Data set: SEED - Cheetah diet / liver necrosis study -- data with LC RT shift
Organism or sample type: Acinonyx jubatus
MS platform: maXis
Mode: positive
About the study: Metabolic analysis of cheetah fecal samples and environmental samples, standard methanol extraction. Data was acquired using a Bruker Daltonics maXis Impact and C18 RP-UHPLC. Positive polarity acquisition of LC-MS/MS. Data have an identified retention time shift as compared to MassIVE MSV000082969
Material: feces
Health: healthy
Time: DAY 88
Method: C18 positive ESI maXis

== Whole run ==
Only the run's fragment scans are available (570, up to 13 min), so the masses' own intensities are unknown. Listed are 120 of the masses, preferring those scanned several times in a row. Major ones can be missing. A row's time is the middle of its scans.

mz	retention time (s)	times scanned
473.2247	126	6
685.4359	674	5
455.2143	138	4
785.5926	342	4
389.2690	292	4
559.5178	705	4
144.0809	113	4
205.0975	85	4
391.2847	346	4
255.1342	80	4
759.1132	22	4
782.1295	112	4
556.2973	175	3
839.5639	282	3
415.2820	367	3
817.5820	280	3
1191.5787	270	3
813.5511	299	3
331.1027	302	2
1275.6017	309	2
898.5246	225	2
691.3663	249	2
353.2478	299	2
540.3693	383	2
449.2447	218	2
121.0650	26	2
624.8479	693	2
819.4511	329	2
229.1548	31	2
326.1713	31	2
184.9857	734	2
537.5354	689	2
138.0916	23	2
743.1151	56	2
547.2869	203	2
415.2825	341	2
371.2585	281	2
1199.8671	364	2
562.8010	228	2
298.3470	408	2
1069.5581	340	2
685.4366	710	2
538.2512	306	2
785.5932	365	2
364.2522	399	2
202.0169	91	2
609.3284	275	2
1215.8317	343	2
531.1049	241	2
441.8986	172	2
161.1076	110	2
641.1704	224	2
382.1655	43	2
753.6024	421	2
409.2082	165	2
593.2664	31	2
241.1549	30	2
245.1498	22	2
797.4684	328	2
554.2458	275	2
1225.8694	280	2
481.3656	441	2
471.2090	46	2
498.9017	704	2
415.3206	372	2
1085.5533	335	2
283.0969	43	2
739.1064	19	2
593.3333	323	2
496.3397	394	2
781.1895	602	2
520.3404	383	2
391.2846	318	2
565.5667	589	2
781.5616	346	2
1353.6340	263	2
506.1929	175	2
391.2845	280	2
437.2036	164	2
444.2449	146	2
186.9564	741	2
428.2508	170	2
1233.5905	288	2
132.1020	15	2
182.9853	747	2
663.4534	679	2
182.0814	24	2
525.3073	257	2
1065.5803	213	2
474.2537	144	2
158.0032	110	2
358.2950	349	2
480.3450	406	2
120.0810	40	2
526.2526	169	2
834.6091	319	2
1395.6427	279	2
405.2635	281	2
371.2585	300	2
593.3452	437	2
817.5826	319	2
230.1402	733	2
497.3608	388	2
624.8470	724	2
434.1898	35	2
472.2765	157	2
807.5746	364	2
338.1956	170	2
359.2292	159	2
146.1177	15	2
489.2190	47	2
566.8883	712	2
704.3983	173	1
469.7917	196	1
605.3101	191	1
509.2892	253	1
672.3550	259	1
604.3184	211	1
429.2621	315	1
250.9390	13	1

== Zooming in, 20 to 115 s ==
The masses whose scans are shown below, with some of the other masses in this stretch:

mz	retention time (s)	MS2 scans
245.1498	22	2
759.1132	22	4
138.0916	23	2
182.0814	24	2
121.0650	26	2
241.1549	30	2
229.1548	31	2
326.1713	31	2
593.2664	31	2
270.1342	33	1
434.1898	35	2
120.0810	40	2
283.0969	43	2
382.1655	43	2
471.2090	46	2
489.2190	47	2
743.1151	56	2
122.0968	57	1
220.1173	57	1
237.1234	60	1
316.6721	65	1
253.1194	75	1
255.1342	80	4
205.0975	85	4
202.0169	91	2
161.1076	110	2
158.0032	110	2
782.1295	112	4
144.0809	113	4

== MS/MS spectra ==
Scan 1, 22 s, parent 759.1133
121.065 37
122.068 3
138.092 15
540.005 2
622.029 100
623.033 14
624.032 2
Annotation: Small ions: 138.092 C8H12NO+, 121.065 C8H9O+. Formula: undetermined. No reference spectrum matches.

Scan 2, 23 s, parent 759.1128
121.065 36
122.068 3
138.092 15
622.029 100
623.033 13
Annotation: Small ions: 138.092 C8H12NO+, 121.065 C8H9O+. Formula: undetermined. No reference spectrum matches.

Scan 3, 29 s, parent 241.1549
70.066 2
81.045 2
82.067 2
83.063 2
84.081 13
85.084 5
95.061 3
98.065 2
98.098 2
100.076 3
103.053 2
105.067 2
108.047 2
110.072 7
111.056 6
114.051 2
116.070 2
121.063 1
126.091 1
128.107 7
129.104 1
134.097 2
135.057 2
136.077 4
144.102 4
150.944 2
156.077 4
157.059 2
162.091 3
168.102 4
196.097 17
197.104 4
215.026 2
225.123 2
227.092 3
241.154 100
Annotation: Ion formula probably C12H21N2O3+. (p = 0.55).
Peak assignments:
70.066: C4H8N+ (C8H13NO3 lost)
81.045: C4H5N2+ (C8H16O3 lost)
84.081: C5H10N+ (C7H11NO3 lost)
95.061: C5H7N2+ (C7H14O3 lost)
100.076: C5H10NO+ (C7H11NO2 lost)
105.067: C3H9N2O2+ (C9H12O lost)
111.056: C5H7N2O+ (C7H14O2 lost)
116.070: C5H10NO2+ (C7H11NO lost)
126.091: C7H12NO+ (C5H9NO2 lost)
128.107: C7H14NO+ (C5H7NO2 lost)
134.097: C9H12N+ (C3H9NO3 lost)
144.102: C7H14NO2+ (C5H7NO lost)
162.091: C10H12NO+
168.102: C9H14NO2+ (C3H7NO lost)
196.097: C10H14NO3+ (C2H7N lost)
225.123: C11H17N2O3+ (CH4 lost)
241.154: C12H21N2O3+ precursor

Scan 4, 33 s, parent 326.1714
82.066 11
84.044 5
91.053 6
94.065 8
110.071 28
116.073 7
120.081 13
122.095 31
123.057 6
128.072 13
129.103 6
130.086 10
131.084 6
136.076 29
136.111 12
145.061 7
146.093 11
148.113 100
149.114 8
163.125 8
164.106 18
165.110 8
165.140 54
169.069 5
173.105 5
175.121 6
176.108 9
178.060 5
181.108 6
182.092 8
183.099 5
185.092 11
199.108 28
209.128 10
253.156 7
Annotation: Ion formula probably C15H24N3O5+. This ion alone may not settle the call. (p = 0.64).
Peak assignments:
82.066: C5H8N+
84.044: C4H6NO+
94.065: C6H8N+
110.071: C5H8N3+
120.081: C8H10N+
128.072: C6H10NO2+ (C9H14N2O3 lost)
129.103: C6H13N2O+ (C9H11NO4 lost)
130.086: C6H12NO2+ (C9H12N2O3 lost)
136.076: C8H10NO+ (C7H14N2O4 lost)
145.061: C5H9N2O3+ (C10H15NO2 lost)
146.093: C5H12N3O2+ (C10H12O3 lost)
148.113: C10H14N+ (C5H10N2O5 lost)
165.140: C10H17N2+ (C5H7NO5 lost)
176.108: C11H14NO+ (C4H10N2O4 lost)
181.108: C7H17O5+ (C8H7N3 lost)
182.092: C8H12N3O2+ (C7H12O3 lost)
185.092: C8H13N2O3+ (C7H11NO2 lost)
199.108: C9H15N2O3+ (C6H9NO2 lost)
209.128: C11H17N2O2+ (C4H7NO3 lost)
253.156: C13H21N2O3+ (C2H3NO2 lost)

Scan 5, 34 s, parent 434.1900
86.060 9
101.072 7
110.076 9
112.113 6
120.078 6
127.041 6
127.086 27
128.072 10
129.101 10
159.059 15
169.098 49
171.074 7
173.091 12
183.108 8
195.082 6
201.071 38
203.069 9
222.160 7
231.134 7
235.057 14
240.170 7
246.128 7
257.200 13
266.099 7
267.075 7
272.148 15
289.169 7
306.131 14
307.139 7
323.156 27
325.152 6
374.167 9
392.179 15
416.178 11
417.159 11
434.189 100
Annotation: Ion formula probably C17H32N5O4S2+. (p = 0.53).
Peak assignments:
86.060: C4H8NO+
101.072: C4H9N2O+
112.113: C7H14N+
127.041: C9H5N+•
159.059: C6H11N2OS+
169.098: C8H13N2O2+
173.091: C7H13N2O3+
195.082: C14H11O+
203.069: C10H9N3O2+•
222.160: C12H20N3O+
231.134: C10H19N2O4+
240.170: C12H22N3O2+ (C5H10N2O2S2 lost)
246.128: C10H20N3O2S+ (C7H12N2O2S lost)
266.099: C9H20N3O2S2+ (C8H12N2O2 lost)
267.075: C13H17NOS2+•
272.148: C11H20N4O4+•
289.169: C12H25N4O2S+ (C5H7NO2S lost)
306.131: C12H24N3O2S2+ (C5H8N2O2 lost)
307.139: C14H27O3S2+ (C3H5N5O lost)
323.156: C12H27N4O2S2+ (C5H5NO2 lost)
392.179: C15H30N5O3S2+ (C2H2O lost)
416.178: C17H30N5O3S2+ (H2O lost)
434.189: C17H32N5O4S2+ precursor

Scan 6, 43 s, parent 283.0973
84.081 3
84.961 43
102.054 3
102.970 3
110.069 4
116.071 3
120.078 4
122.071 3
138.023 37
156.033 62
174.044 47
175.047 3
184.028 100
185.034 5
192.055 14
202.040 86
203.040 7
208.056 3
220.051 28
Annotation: Likely calcium adduct ion: CaC11H19N2O4+. (p = 0.78)

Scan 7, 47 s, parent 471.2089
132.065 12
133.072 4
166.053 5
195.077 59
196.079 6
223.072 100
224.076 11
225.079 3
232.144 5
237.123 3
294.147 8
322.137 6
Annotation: Small ions: 132.065 C5H10NO3+. Candidate ion formulas, none certain: C20H31N4O9+ 0.10. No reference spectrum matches.

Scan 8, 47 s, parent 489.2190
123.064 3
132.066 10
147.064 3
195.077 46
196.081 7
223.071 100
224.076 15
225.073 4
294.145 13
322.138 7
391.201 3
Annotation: Small ions: 132.066 C5H10NO3+. Candidate ion formulas, none certain: C20H33N4O10+ 0.09. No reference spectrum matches.

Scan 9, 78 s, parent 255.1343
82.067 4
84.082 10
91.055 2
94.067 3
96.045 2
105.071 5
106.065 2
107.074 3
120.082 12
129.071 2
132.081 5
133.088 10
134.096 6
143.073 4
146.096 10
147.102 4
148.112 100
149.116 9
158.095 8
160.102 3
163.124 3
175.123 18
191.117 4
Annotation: Likely formula C12H18N2O4 ([M+H]+, ion C12H19N2O4+). (p = 0.90).
Peak assignments:
84.082: C5H10N+ (C7H9NO4 lost)
105.071: C8H9+ (C4H10N2O4 lost)
120.082: C8H10N+ (C4H9NO4 lost)
132.081: C9H10N+ (C3H9NO4 lost)
134.096: C9H12N+ (C3H7NO4 lost)
146.096: C10H12N+ (C2H7NO4 lost)
148.112: C10H14N+ (C2H5NO4 lost)
175.123: C11H15N2+ (CH4O4 lost)

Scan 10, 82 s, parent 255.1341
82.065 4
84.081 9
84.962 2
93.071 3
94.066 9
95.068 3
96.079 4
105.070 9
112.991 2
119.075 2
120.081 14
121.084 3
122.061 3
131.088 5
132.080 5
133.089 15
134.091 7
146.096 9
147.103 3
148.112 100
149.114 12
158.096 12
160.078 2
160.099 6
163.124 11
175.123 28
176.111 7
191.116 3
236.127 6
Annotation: Likely formula C12H18N2O4 ([M+H]+, ion C12H19N2O4+). (p = 0.90).
Peak assignments:
82.065: C5H8N+ (C7H11NO4 lost)
84.081: C5H10N+ (C7H9NO4 lost)
94.066: C6H8N+ (C6H11NO4 lost)
105.070: C8H9+ (C4H10N2O4 lost)
120.081: C8H10N+ (C4H9NO4 lost)
133.089: C9H11N+•
146.096: C10H12N+ (C2H7NO4 lost)
148.112: C10H14N+ (C2H5NO4 lost)
158.096: C11H12N+
163.124: C10H15N2+ (C2H4O4 lost)
175.123: C11H15N2+ (CH4O4 lost)

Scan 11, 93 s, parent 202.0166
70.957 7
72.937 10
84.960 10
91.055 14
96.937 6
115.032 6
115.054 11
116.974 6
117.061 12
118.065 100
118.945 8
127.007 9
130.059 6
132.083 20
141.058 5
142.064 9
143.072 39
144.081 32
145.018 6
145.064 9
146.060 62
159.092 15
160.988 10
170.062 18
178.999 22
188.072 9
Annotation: Formula: undetermined. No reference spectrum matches.

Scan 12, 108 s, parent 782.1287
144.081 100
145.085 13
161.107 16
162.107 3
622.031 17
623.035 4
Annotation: Small ions: 161.107 C10H13N2+, 144.081 C10H10N+. Formula: undetermined. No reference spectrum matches.

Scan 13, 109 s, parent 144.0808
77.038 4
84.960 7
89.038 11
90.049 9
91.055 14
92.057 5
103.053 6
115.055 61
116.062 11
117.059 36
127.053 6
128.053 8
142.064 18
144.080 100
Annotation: Ion formula C10H10N+; adduct and structure open. (p = 0.98). Likely class: Indoles and derivatives. A better scan would help confirm this.
Peak assignments:
77.038: C6H5+ (C4H5N lost)
89.038: C7H5+ (C3H5N lost)
91.055: C7H7+ (C3H3N lost)
115.055: C9H7+ (CH3N lost)
116.062: C9H8+•
144.080: C10H10N+ precursor

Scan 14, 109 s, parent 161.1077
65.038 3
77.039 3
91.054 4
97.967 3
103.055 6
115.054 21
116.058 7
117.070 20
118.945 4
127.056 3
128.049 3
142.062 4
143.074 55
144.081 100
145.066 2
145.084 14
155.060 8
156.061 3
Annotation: [M+H]+ of C10H12N2, probably Tryptamine, NCCc1c[nH]c2ccccc12. (p = 0.83). Likely class: Indoles and derivatives.
Ranked candidates for C10H12N2 [M+H]+:
Tryptamine, NCCc1c[nH]c2ccccc12: 0.83
not listed: 0.17
Peak assignments:
91.054: C7H7+ (C3H6N2 lost)
103.055: C8H7+ (C2H6N2 lost)
115.054: C9H7+ (CH6N2 lost)
117.070: C9H9+ (CH4N2 lost)
143.074: C10H9N+•
144.081: C10H10N+ (NH3 lost)

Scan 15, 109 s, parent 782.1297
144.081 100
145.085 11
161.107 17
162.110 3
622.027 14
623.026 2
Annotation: Small ions: 161.107 C10H13N2+, 144.081 C10H10N+. Formula: undetermined. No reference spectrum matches.

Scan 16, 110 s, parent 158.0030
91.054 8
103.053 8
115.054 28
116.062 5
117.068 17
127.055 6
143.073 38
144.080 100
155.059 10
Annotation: Formula: undetermined. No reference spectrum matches.

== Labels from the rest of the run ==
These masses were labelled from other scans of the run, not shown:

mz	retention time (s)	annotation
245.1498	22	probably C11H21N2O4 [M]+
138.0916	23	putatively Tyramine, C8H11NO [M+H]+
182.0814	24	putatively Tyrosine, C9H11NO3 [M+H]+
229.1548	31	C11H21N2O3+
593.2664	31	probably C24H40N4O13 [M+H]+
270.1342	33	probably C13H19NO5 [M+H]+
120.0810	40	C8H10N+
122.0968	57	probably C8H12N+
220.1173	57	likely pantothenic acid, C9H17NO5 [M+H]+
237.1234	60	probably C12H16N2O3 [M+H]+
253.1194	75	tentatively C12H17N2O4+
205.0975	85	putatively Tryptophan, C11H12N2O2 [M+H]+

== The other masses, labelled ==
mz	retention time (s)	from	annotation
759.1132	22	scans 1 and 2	unlabelled
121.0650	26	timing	probably [M+H-NH3]+ of the molecule that gives 138.0916 (putatively Tyramine)
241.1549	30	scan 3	tentatively C12H21N2O3+
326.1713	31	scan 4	tentatively C15H24N3O5+
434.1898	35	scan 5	tentatively C17H32N5O4S2+
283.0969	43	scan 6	probably a calcium adduct ion
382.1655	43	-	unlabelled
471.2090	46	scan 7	unlabelled
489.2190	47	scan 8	unlabelled
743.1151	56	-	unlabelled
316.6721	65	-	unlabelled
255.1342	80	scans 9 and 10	probably C12H18N2O4 [M+H]+
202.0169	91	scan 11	unlabelled
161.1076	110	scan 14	likely Tryptamine, C10H12N2 [M+H]+
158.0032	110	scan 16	unlabelled
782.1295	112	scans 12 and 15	unlabelled
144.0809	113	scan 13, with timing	probably [M+H-NH3]+ of the molecule that gives 161.1076 (likely Tryptamine)

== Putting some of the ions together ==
- At 23 s, 2 masses probably come from one molecule, putatively Tyramine (C8H11NO): 138.0916 [M+H]+ and 121.0650 [M+H-NH3]+.
- At 110 s, 2 masses probably come from one molecule, likely Tryptamine (C10H12N2): 161.1076 [M+H]+ and 144.0809 [M+H-NH3]+.